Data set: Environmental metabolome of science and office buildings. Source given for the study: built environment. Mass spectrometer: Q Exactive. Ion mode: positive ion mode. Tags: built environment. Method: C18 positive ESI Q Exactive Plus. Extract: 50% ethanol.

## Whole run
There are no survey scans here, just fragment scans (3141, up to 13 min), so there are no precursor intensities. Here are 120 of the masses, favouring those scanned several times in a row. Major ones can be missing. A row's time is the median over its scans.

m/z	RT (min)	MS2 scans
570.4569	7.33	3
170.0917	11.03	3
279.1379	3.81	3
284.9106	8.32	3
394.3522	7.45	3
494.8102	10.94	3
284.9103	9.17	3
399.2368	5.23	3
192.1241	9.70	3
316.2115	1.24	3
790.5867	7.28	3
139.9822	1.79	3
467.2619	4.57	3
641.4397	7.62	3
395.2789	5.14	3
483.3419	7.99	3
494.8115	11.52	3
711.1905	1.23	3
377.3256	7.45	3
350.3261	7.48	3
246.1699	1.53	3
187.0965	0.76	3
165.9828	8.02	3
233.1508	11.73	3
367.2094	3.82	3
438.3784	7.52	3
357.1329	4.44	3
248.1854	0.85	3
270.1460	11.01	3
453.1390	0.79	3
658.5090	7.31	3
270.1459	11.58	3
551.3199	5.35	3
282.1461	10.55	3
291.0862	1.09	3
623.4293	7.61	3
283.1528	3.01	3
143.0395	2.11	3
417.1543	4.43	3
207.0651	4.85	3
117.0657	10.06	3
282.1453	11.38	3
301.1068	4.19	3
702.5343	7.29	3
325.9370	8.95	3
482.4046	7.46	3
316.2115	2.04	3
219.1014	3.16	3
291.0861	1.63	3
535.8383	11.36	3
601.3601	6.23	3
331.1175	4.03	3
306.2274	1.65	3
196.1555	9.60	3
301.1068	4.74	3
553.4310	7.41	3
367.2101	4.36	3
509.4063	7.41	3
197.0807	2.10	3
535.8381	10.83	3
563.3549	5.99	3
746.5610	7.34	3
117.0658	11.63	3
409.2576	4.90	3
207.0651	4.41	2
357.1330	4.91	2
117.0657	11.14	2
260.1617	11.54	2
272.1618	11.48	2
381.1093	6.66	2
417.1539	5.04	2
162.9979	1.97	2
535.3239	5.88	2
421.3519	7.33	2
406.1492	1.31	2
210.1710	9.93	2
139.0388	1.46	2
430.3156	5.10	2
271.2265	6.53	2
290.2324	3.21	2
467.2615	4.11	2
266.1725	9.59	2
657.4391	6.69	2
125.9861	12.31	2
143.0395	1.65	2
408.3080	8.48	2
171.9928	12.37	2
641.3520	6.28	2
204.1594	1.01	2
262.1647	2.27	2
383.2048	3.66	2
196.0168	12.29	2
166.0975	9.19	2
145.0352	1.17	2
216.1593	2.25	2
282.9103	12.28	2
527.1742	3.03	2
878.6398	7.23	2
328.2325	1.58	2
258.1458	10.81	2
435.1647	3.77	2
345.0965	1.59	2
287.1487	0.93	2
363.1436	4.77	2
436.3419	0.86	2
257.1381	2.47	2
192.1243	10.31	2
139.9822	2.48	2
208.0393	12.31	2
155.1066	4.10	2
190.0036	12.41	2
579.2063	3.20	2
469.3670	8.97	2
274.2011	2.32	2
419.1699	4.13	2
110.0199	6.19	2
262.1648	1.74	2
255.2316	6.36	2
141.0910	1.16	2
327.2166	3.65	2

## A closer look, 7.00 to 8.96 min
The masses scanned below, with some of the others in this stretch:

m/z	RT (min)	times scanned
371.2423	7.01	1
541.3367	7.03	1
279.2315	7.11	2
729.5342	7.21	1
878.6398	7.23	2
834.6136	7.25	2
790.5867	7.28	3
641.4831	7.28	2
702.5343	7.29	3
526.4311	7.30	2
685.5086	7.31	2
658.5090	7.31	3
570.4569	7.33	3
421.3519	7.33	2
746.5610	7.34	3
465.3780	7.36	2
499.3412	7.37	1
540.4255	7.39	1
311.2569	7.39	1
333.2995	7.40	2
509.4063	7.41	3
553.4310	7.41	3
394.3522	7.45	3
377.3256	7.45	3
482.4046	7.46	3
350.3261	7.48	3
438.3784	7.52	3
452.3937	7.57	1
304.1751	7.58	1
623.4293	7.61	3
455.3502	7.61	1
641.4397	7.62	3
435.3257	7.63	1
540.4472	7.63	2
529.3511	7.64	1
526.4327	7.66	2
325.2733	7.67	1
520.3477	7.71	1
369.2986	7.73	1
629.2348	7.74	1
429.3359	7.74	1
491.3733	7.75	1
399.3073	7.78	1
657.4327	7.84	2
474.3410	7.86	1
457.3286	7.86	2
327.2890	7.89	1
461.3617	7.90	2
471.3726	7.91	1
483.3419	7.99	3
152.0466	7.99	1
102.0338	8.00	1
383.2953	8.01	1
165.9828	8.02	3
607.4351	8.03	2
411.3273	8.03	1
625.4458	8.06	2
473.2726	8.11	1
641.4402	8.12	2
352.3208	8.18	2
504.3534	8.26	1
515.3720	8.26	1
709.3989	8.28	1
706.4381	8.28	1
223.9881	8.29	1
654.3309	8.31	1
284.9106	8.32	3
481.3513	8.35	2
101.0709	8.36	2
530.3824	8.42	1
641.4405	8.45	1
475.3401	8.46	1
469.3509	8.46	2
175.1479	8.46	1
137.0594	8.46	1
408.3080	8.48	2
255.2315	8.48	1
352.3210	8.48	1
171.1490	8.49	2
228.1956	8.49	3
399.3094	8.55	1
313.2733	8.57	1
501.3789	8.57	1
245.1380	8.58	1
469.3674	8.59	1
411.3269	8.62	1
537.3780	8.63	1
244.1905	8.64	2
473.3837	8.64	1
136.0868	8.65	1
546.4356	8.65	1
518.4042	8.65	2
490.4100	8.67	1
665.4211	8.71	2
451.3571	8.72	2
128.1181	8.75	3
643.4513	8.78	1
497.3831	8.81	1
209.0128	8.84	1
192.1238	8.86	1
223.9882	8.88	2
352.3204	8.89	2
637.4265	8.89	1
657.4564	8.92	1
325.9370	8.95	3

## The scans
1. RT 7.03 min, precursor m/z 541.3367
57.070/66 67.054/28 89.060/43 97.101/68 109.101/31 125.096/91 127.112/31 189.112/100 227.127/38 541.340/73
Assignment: Ranked ion formulas (unconfirmed): C29H49O9+, score 0.85. Under C29H49O9+: fragments: 227.127 C12H19O4+, 189.112 C9H17O4+, 127.112 C8H15O+, 109.101 C8H13+, 97.101 C7H13+, 89.060 C4H9O2+, 67.054 C5H7+, 57.070 C4H9+.

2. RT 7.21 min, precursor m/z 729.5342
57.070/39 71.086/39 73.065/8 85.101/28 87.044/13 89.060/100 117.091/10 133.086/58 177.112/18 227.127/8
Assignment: Ion formula C37H77O13+; adduct and structure open. Estimated probability 0.99. Class: Organooxygen compounds.
Peaks: 57.070 C4H9+ | 71.086 C5H11+ | 73.065 C4H9O+ | 85.101 C6H13+ | 87.044 C4H7O2+ | 89.060 C4H9O2+ | 117.091 C6H13O2+ | 133.086 C6H13O3+ | 177.112 C8H17O4+ | 227.127 C12H19O4+

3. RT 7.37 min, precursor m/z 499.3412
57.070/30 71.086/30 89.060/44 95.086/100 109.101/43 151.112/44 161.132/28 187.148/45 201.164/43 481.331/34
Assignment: Ion C31H47O5+, likely [M+H]+ of C31H46O5; structure open. Estimated probability 0.84.
Peaks: 57.070 C4H9+ | 71.086 C5H11+ | 95.086 C7H11+ | 109.101 C8H13+ | 151.112 C10H15O+ | 161.132 C12H17+ | 187.148 C14H19+ | 201.164 C15H21+ | 481.331 C31H45O4+ (H2O lost)

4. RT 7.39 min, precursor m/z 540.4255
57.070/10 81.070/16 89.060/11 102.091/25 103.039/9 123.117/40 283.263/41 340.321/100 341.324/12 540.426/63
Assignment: Ion formula C31H58NO6+; adduct and structure open. Estimated probability 0.97. Class: Fatty Acyls. A better scan would help confirm this.
Peaks: 57.070 C4H9+ | 81.070 C6H9+ | 102.091 C5H12NO+ | 103.039 C4H7O3+ | 123.117 C9H15+ | 283.263 C18H35O2+ | 340.321 C21H42NO2+ | 540.426 C31H58NO6+ precursor

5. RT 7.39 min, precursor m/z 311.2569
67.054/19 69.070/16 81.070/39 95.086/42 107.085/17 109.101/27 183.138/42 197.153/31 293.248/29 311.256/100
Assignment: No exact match. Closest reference: 8-hydroxy-8-(3-octyloxiran-2-yl)octanoic acid, CCCCCCCCC1OC1C(O)CCCCCCC(=O)O ([M+H-H2O]+ 297.2424), shifted by +14.0157 (+CH2). That gives C19H35O3+. The link is tentative.
Peaks: 67.054 C5H7+ | 69.070 C5H9+ | 81.070 C6H9+ | 95.086 C7H11+ | 107.085 C8H11+ | 109.101 C8H13+ | 183.138 C11H19O2+ | 197.153 C12H21O2+ | 293.248 C19H33O2+ (H2O lost) | 311.256 C19H35O3+ precursor

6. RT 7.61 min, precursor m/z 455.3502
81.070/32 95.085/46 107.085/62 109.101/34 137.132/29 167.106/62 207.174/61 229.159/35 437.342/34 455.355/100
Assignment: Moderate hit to 3-Hydroxy-11-ursen-28,13-olide, CC1CCC23CCC4(C)C5(C)CCC6C(C)(C)C(O)CCC6(C)C5C=CC4(OC2=O)C3C1C; C30H46O3 as [M+H]+. The formula is firmer than the structure. The isomer CC(=CCCC(C)C1CCC2(C)C3=CCC4C(C)(C)C(=O)CCC4(C)C3CCC12C)C(=O)O fits about as well.
Peaks: 81.070 C6H9+ | 95.085 C7H11+ | 107.085 C8H11+ | 109.101 C8H13+ | 207.174 C14H23O+ | 229.159 C16H21O+ | 437.342 C30H45O2+ (H2O lost) | 455.355 C30H47O3+ precursor

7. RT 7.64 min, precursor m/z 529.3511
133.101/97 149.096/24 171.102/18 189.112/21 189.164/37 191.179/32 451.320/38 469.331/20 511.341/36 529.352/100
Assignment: Level 4: C32H49O6+.
Peaks: 133.101 C10H13+ | 149.096 C10H13O+ | 171.102 C9H15O3+ | 189.112 C9H17O4+ | 189.164 C14H21+ | 191.179 C14H23+ | 451.320 C30H43O3+ (C2H6O3 lost) | 469.331 C30H45O4+ (C2H4O2 lost) | 511.341 C32H47O5+ (H2O lost) | 529.352 C32H49O6+ precursor

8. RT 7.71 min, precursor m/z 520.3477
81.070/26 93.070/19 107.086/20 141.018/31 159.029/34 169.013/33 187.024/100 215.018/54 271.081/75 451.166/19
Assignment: Small ions: 159.029 C6H7O5+, 141.018 C6H5O4+, 107.086 C8H11+, 93.070 C7H9+, 81.070 C6H9+.

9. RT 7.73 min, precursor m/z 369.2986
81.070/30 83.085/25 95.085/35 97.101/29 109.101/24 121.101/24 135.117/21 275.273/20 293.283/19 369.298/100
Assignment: Ion formula C22H41O4+; adduct and structure open. Estimated probability 1.00.
Peaks: 81.070 C6H9+ | 83.085 C6H11+ | 95.085 C7H11+ | 97.101 C7H13+ | 109.101 C8H13+ | 121.101 C9H13+ | 135.117 C10H15+ | 275.273 C20H35+ (C2H6O4 lost) | 293.283 C20H37O+ (C2H4O3 lost) | 369.298 C22H41O4+ precursor

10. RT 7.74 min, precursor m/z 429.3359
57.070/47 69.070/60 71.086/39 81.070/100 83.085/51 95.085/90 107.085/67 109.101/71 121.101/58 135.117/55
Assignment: Ion formula C28H45O3+; adduct and structure open. Estimated probability 1.00.
Peaks: 57.070 C4H9+ | 69.070 C5H9+ | 71.086 C5H11+ | 81.070 C6H9+ | 83.085 C6H11+ | 95.085 C7H11+ | 107.085 C8H11+ | 109.101 C8H13+ | 121.101 C9H13+ | 135.117 C10H15+
Chance of each structure for C28H44O3 [M+H]+: Ergosterol peroxide, CC(C)C(C)C=CC(C)C1CCC2C1(C)CCC1C23C=CC2(CC(O)CCC12C)OO3: 0.33 | something else: 0.67

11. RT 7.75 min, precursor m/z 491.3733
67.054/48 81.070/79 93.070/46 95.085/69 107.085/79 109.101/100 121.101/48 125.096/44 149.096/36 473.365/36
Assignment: Ion formula C30H51O5+; adduct and structure open. Estimated probability 1.00.
Peaks: 67.054 C5H7+ | 81.070 C6H9+ | 93.070 C7H9+ | 95.085 C7H11+ | 107.085 C8H11+ | 109.101 C8H13+ | 121.101 C9H13+ | 149.096 C10H13O+

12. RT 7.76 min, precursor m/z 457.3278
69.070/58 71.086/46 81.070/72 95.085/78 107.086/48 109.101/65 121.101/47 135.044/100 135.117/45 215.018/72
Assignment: Small ions: 135.117 C10H15+, 121.101 C9H13+, 109.101 C8H13+, 107.086 C8H11+, 95.085 C7H11+, 81.070 C6H9+, 71.086 C5H11+, 69.070 C5H9+.

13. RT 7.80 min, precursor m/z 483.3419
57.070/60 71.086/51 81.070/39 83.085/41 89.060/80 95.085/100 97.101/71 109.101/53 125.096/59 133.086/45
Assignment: Formula only (level 4): C26H46N2O6, [M+H]+.
Peaks: 57.070 C4H9+ | 71.086 C5H11+ | 81.070 C6H9+ | 83.085 C6H11+ | 95.085 C7H11+ | 97.101 C7H13+ | 109.101 C8H13+

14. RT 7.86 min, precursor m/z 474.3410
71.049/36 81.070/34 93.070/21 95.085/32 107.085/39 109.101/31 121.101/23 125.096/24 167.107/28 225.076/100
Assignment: Small ions: 167.107 C10H15O2+, 121.101 C9H13+, 109.101 C8H13+, 107.085 C8H11+, 95.085 C7H11+, 93.070 C7H9+, 81.070 C6H9+, 71.049 C4H7O+.

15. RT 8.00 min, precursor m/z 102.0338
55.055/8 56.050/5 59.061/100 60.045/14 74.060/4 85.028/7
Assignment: No confident match or formula.

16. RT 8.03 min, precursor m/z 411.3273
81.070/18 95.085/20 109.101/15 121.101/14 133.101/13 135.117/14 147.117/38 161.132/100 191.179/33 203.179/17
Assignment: Ion formula probably C28H43O2+. Estimated probability 0.50.
Peaks: 81.070 C6H9+ | 95.085 C7H11+ | 109.101 C8H13+ | 121.101 C9H13+ | 133.101 C10H13+ | 135.117 C10H15+ | 147.117 C11H15+ | 161.132 C12H17+ | 191.179 C14H23+ | 203.179 C15H23+

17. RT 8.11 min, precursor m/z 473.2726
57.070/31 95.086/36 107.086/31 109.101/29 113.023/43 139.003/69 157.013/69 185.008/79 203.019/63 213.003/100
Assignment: Small ions: 157.013 C6H5O5+, 113.023 C5H5O3+, 109.101 C8H13+, 107.086 C8H11+, 95.086 C7H11+, 57.070 C4H9+.

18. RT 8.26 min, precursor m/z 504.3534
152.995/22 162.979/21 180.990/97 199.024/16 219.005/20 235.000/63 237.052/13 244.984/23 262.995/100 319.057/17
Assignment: Not annotated.

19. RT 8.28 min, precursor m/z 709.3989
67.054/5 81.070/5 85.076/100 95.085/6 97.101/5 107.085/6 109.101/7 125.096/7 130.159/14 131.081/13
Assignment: Small ions: 131.081 C5H11N2O2+, 130.159 C8H20N+, 109.101 C8H13+, 107.085 C8H11+, 97.101 C7H13+, 95.085 C7H11+, 85.076 C4H9N2+, 81.070 C6H9+, 67.054 C5H7+.

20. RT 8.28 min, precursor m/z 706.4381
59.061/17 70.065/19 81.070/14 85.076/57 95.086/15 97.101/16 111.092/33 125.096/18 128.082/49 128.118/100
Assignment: Small ions: 128.118 C6H14N3+, 128.082 C5H10N3O+, 111.092 C6H11N2+, 97.101 C7H13+, 95.086 C7H11+, 85.076 C4H9N2+, 81.070 C6H9+, 70.065 C4H8N+, 59.061 C2H7N2+. Ranked ion formulas (unconfirmed): C36H60N5O9+, score 0.30.

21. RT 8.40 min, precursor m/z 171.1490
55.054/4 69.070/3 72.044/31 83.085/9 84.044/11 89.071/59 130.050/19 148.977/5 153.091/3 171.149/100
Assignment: Ion C9H19N2O+, likely [M+H]+ of C9H18N2O; structure open. Estimated probability 0.91.
Peaks: 55.054 C4H7+ | 69.070 C5H9+ | 72.044 C3H6NO+ (C6H13N lost) | 83.085 C6H11+ (C3H8N2O lost) | 84.044 C4H6NO+ (C5H13N lost) | 89.071 C3H9N2O+ (C6H10 lost) | 171.149 C9H19N2O+ precursor
Chance of each structure for C9H18N2O [M+H]+: 3-Cyclohexyl-1,1-dimethylurea, CN(C)C(=O)NC1CCCCC1: 0.14 | something else: 0.86

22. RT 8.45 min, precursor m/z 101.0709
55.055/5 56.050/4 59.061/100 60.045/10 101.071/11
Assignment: Ion C4H9N2O+, likely [M+H]+ of C4H8N2O; structure open. Estimated probability 0.80.
Peaks: 56.050 C3H6N+ (CH3NO lost) | 59.061 C2H7N2+ (C2H2O lost) | 60.045 C2H6NO+ (C2H3N lost) | 101.071 C4H9N2O+ precursor

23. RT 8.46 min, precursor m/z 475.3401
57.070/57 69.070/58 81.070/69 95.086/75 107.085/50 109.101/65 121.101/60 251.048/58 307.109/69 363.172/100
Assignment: Small ions: 121.101 C9H13+, 109.101 C8H13+, 107.085 C8H11+, 95.086 C7H11+, 81.070 C6H9+, 69.070 C5H9+, 57.070 C4H9+.

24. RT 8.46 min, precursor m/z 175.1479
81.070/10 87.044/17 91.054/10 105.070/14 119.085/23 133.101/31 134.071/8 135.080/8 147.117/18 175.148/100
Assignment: Ion formula C13H19+; adduct and structure open. Possibly formed in the source. Estimated probability 1.00.
Peaks: 81.070 C6H9+ (C7H10 lost) | 91.054 C7H7+ (C6H12 lost) | 105.070 C8H9+ (C5H10 lost) | 119.085 C9H11+ (C4H8 lost) | 133.101 C10H13+ (C3H6 lost) | 147.117 C11H15+ (C2H4 lost) | 175.148 C13H19+ precursor

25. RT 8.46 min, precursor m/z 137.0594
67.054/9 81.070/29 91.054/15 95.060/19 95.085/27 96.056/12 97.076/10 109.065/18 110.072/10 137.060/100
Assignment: Ion C8H9O2+, likely [M+H]+ of C8H8O2; structure open.

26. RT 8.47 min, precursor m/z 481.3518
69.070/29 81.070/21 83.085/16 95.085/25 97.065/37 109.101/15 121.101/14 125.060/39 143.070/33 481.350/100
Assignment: Ion formula probably C28H49O6+. Possibly formed in the source. Estimated probability 0.89.
Peaks: 69.070 C5H9+ | 81.070 C6H9+ | 83.085 C6H11+ | 95.085 C7H11+ | 97.065 C6H9O+ | 109.101 C8H13+ | 121.101 C9H13+ | 125.060 C7H9O2+ | 143.070 C7H11O3+ | 481.350 C28H49O6+ precursor

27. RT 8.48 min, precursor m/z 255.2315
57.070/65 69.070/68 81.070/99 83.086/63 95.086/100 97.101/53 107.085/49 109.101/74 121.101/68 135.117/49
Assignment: Ion formula C16H31O2+; adduct and structure open. Estimated probability 1.00.
Peaks: 57.070 C4H9+ | 69.070 C5H9+ | 81.070 C6H9+ | 83.086 C6H11+ | 95.086 C7H11+ | 97.101 C7H13+ | 107.085 C8H11+ | 109.101 C8H13+ | 121.101 C9H13+ | 135.117 C10H15+

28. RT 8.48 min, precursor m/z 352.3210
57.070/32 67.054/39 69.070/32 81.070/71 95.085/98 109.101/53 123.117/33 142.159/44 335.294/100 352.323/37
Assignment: Ion formula C22H42NO2+; adduct and structure open. Estimated probability 1.00. Class: Fatty Acyls.
Peaks: 57.070 C4H9+ | 67.054 C5H7+ | 69.070 C5H9+ | 81.070 C6H9+ | 95.085 C7H11+ | 109.101 C8H13+ | 123.117 C9H15+ | 335.294 C22H39O2+ (NH3 lost) | 352.323 C22H42NO2+ precursor

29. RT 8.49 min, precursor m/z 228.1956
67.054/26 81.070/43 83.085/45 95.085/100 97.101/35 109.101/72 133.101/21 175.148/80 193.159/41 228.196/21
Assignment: Ion formula C13H26NO2+; adduct and structure open. Estimated probability 1.00.
Peaks: 67.054 C5H7+ | 81.070 C6H9+ | 83.085 C6H11+ | 95.085 C7H11+ | 97.101 C7H13+ | 109.101 C8H13+ | 133.101 C10H13+ | 175.148 C13H19+ (2 H2O + NH3 lost) | 193.159 C13H21O+ (H2O + NH3 lost) | 228.196 C13H26NO2+ precursor

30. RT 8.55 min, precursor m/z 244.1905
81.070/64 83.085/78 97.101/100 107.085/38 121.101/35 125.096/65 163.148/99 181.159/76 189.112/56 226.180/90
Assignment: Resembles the [M+H]+ spectrum of Brassylic acid (O=C(O)CCCCCCCCCCCC(=O)O, m/z 245.1747); the precursor differs by +HN -O. That gives C13H25NO3 ([M+H]+). Likely change: O replaced by NH (such as acid to amide). The scaffold is a hypothesis.
Peaks: 81.070 C6H9+ | 83.085 C6H11+ | 97.101 C7H13+ | 107.085 C8H11+ | 121.101 C9H13+ | 163.148 C12H19+ | 181.159 C12H21O+ (CH5NO2 lost) | 226.180 C13H24NO2+ (H2O lost)

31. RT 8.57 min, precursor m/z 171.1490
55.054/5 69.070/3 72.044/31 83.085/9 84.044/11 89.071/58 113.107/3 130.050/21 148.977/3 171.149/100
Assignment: Ion C9H19N2O+, likely [M+H]+ of C9H18N2O; structure open. Estimated probability 0.92.
Peaks: 55.054 C4H7+ | 69.070 C5H9+ | 72.044 C3H6NO+ (C6H13N lost) | 83.085 C6H11+ (C3H8N2O lost) | 84.044 C4H6NO+ (C5H13N lost) | 89.071 C3H9N2O+ (C6H10 lost) | 113.107 C6H13N2+ (C3H6O lost) | 171.149 C9H19N2O+ precursor
Chance of each structure for C9H18N2O [M+H]+: 3-Cyclohexyl-1,1-dimethylurea, CN(C)C(=O)NC1CCCCC1: 0.14 | something else: 0.86

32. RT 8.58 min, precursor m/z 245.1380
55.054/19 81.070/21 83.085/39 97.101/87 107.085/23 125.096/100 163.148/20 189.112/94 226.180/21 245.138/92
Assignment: Level 3: related to the [M+H]+ ion of Diethyl 2-methyl-3-oxosuccinate, CCOC(=O)C(=O)C(C)C(=O)OCC, with +C3H6 (+42.0470 Da). Formula C12H20O5, [M+H]+. Treat the relationship as a lead only.
Peaks: 55.054 C4H7+ | 81.070 C6H9+ | 83.085 C6H11+ | 97.101 C7H13+ | 107.085 C8H11+ | 189.112 C9H17O4+ (C3H4O lost) | 245.138 C12H21O5+ precursor

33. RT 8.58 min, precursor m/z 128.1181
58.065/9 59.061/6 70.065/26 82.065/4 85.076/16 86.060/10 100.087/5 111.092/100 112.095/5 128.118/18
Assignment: Ion formula C6H14N3+; adduct and structure open. Estimated probability 1.00.
Peaks: 58.065 C3H8N+ (C3H6N2 lost) | 59.061 C2H7N2+ (C4H7N lost) | 70.065 C4H8N+ (C2H6N2 lost) | 82.065 C5H8N+ (CH6N2 lost) | 85.076 C4H9N2+ (C2H5N lost) | 100.087 C4H10N3+ (C2H4 lost) | 111.092 C6H11N2+ (NH3 lost) | 128.118 C6H14N3+ precursor
Chance of each structure for C6H13N3 [M+H]+: 2-(2-methyl-4,5-dihydroimidazol-1-yl)ethanamine, CC1=NCCN1CCN: 0.10 | something else: 0.90

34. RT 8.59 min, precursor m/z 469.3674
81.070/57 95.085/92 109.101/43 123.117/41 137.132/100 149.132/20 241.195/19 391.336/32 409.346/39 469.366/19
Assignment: Ion formula C31H49O3+; adduct and structure open. Estimated probability 1.00.
Peaks: 81.070 C6H9+ | 95.085 C7H11+ | 109.101 C8H13+ | 123.117 C9H15+ | 137.132 C10H17+ | 149.132 C11H17+ | 241.195 C18H25+ | 391.336 C29H43+ (C2H6O3 lost) | 409.346 C29H45O+ (C2H4O2 lost) | 469.366 C31H49O3+ precursor

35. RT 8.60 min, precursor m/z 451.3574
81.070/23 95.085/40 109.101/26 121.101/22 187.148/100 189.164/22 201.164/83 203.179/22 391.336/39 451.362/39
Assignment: Ion formula C31H47O2+; adduct and structure open. Estimated probability 1.00. Class: Prenol lipids.
Peaks: 81.070 C6H9+ | 95.085 C7H11+ | 109.101 C8H13+ | 121.101 C9H13+ | 187.148 C14H19+ | 189.164 C14H21+ | 201.164 C15H21+ | 203.179 C15H23+ | 391.336 C29H43+ (C2H4O2 lost) | 451.362 C31H47O2+ precursor

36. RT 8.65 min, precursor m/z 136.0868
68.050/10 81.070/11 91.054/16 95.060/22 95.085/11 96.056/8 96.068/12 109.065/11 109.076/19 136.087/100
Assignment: Ion formula C7H10N3+; adduct and structure open. Estimated probability 1.00.
Peaks: 68.050 C4H6N+ (C3H4N2 lost) | 81.070 C6H9+ (CHN3 lost) | 95.060 C5H7N2+ (C2H3N lost) | 96.056 C4H6N3+ (C3H4 lost) | 109.076 C6H9N2+ (HCN lost) | 136.087 C7H10N3+ precursor

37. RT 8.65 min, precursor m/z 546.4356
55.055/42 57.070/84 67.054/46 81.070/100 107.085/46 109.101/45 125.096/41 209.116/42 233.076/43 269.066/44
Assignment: Ion formula probably C30H60NO7+. Estimated probability 0.59.
Peaks: 55.055 C4H7+ | 57.070 C4H9+ | 67.054 C5H7+ | 81.070 C6H9+ | 107.085 C8H11+ | 109.101 C8H13+ | 209.116 C12H17O3+

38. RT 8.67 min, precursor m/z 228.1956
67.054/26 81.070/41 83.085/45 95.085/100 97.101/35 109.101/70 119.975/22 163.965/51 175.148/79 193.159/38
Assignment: Ion formula C13H26NO2+; adduct and structure open. Estimated probability 0.99.
Peaks: 67.054 C5H7+ | 81.070 C6H9+ | 83.085 C6H11+ | 95.085 C7H11+ | 97.101 C7H13+ | 109.101 C8H13+ | 175.148 C13H19+ (2 H2O + NH3 lost) | 193.159 C13H21O+ (H2O + NH3 lost)

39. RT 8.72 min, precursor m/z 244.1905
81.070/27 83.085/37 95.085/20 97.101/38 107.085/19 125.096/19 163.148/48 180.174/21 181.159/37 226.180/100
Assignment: Ion C13H26NO3+, likely [M+H]+ of C13H25NO3; structure open. Estimated probability 0.84. Class: Fatty Acyls.
Peaks: 81.070 C6H9+ | 83.085 C6H11+ | 95.085 C7H11+ | 97.101 C7H13+ | 107.085 C8H11+ | 163.148 C12H19+ | 180.174 C12H22N+ (CH2O2 + H2O lost) | 181.159 C12H21O+ (CH5NO2 lost) | 226.180 C13H24NO2+ (H2O lost)
Chance of each structure for C13H25NO3 [M+H]+: 13-amino-13-oxotridecanoic acid, NC(=O)CCCCCCCCCCCC(=O)O (in silico): 0.14 | something else: 0.86

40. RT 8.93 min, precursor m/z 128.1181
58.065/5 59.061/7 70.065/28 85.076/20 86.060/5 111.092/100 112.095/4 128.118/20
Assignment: Ion formula C6H14N3+; adduct and structure open. Estimated probability 1.00.
Peaks: 58.065 C3H8N+ (C3H6N2 lost) | 59.061 C2H7N2+ (C4H7N lost) | 70.065 C4H8N+ (C2H6N2 lost) | 85.076 C4H9N2+ (C2H5N lost) | 111.092 C6H11N2+ (NH3 lost) | 128.118 C6H14N3+ precursor
Chance of each structure for C6H13N3 [M+H]+: 2-(2-methyl-4,5-dihydroimidazol-1-yl)ethanamine, CC1=NCCN1CCN: 0.10 | something else: 0.90

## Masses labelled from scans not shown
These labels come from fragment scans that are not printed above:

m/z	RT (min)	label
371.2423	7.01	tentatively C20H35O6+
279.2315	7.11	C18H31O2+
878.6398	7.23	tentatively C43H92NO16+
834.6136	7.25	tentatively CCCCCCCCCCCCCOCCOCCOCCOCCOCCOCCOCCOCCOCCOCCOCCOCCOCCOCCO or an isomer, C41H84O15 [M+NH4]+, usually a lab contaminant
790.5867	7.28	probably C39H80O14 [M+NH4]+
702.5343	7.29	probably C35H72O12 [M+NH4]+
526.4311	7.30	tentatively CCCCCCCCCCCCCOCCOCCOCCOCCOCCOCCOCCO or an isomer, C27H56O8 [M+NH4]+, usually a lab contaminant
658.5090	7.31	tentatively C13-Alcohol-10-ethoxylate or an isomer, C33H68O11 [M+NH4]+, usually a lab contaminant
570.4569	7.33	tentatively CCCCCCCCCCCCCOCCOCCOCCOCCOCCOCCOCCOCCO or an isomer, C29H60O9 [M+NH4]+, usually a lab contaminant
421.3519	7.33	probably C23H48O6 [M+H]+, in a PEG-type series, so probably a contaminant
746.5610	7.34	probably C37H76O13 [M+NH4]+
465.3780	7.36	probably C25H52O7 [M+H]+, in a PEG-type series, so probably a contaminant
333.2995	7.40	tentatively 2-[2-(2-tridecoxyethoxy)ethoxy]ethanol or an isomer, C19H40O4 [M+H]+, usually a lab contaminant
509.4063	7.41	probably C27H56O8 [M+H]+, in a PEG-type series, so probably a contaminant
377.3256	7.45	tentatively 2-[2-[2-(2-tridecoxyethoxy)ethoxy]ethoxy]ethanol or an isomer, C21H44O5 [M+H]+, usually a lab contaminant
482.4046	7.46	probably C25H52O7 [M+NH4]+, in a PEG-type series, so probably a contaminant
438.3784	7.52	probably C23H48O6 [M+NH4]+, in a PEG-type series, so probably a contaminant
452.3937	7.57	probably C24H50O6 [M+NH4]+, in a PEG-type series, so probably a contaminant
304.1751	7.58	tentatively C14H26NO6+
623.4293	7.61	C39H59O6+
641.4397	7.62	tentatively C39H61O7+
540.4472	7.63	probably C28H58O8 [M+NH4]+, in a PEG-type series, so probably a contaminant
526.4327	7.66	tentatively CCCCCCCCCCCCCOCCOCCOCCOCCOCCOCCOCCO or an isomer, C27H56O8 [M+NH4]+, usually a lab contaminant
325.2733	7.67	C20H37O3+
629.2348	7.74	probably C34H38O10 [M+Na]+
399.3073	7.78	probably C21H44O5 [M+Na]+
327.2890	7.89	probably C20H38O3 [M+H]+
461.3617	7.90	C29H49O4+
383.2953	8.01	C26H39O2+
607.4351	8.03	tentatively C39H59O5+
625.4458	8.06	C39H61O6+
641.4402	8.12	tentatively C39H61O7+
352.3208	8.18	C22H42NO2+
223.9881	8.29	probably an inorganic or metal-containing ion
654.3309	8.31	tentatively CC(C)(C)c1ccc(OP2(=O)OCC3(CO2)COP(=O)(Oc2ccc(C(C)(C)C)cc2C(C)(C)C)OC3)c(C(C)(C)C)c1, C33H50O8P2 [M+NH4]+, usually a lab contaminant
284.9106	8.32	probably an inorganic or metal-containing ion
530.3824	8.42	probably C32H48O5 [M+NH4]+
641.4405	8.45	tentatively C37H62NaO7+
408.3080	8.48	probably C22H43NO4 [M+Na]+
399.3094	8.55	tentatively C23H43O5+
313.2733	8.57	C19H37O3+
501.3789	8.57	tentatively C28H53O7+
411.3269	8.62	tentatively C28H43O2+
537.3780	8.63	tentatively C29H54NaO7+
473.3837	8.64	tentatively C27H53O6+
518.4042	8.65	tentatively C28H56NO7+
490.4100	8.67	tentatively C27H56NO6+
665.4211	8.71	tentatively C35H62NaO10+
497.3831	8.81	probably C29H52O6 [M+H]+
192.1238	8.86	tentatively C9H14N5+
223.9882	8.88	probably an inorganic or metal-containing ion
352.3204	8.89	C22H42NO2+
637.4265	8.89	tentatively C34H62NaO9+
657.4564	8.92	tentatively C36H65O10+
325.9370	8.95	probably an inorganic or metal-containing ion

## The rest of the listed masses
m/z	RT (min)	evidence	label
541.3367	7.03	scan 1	not assigned
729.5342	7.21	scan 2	C37H77O13+, in a PEG-type series, so probably a contaminant
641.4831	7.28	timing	probably [M+H]+ of the molecule that gives 658.5090 (tentatively C13-Alcohol-10-ethoxylate or an isomer), usually a lab contaminant
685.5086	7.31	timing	probably [M+H]+ of the molecule that gives 702.5343 (C35H72O12)
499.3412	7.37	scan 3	probably C31H46O5 [M+H]+
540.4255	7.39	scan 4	probably C31H58NO6+
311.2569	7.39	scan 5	C19H35O3+
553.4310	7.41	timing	probably [M+H]+ of the molecule that gives 570.4569 (tentatively CCCCCCCCCCCCCOCCOCCOCCOCCOCCOCCOCCOCCO or an isomer), usually a lab contaminant
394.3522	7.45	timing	probably [M+NH4]+ of the molecule that gives 377.3256 (C21H44O5), usually a lab contaminant
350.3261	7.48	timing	probably [M+NH4]+ of the molecule that gives 333.2995 (tentatively 2-[2-(2-tridecoxyethoxy)ethoxy]ethanol or an isomer), usually a lab contaminant
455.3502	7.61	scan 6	tentatively 3-Hydroxy-11-ursen-28,13-olide or an isomer, C30H46O3 [M+H]+
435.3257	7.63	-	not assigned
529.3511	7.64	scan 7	C32H49O6+
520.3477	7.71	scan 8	not assigned
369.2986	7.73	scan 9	C22H41O4+
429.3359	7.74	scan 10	C28H45O3+
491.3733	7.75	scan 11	C30H51O5+
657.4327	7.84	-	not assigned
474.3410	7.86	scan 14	not assigned
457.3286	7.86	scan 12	not assigned
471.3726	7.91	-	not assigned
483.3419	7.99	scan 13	probably C26H46N2O6 [M+H]+
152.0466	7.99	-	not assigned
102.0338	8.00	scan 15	not assigned
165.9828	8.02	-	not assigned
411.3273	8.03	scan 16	tentatively C28H43O2+
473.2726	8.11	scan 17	not assigned
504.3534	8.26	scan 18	not assigned
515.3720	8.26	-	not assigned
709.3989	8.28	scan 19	not assigned
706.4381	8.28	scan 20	not assigned
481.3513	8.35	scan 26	tentatively C28H49O6+
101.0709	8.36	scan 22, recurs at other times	probably C4H8N2O [M+H]+ (perhaps background, or a peak's tail)
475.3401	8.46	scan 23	not assigned
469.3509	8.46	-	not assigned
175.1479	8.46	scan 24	C13H19+
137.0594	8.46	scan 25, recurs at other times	probably C8H8O2 [M+H]+ (perhaps background, or a peak's tail)
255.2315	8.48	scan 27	C16H31O2+
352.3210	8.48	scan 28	C22H42NO2+
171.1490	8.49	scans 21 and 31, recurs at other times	probably C9H18N2O [M+H]+ (perhaps background, or a peak's tail)
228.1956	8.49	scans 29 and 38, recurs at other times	C13H26NO2+ (perhaps background, or a peak's tail)
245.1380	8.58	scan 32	probably C12H20O5 [M+H]+
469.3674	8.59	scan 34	C31H49O3+
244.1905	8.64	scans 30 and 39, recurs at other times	probably C13H25NO3 [M+H]+ (perhaps background, or a peak's tail)
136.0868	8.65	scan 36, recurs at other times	C7H10N3+ (perhaps background, or a peak's tail)
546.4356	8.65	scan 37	tentatively C30H60NO7+
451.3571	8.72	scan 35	C31H47O2+
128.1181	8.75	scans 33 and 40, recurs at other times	C6H14N3+ (perhaps background, or a peak's tail)
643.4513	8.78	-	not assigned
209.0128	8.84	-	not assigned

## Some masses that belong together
- At 7.29 min, 2 masses probably come from one molecule, C35H72O12: 702.5343 [M+NH4]+ and 685.5086 [M+H]+.
- At 7.31 min, 2 masses probably come from one molecule, tentatively C13-Alcohol-10-ethoxylate or an isomer (C33H68O11), usually a lab contaminant: 658.5090 [M+NH4]+ and 641.4831 [M+H]+.
- At 7.33 min, 2 masses probably come from one molecule, tentatively CCCCCCCCCCCCCOCCOCCOCCOCCOCCOCCOCCOCCO or an isomer (C29H60O9), usually a lab contaminant: 570.4569 [M+NH4]+ and 553.4310 [M+H]+.
- At 7.40 min, 2 masses probably come from one molecule, tentatively 2-[2-(2-tridecoxyethoxy)ethoxy]ethanol or an isomer (C19H40O4), usually a lab contaminant: 333.2995 [M+H]+ and 350.3261 [M+NH4]+.
- At 7.45 min, 2 masses probably come from one molecule, tentatively 2-[2-[2-(2-tridecoxyethoxy)ethoxy]ethoxy]ethanol or an isomer (C21H44O5), usually a lab contaminant: 377.3256 [M+H]+ and 394.3522 [M+NH4]+.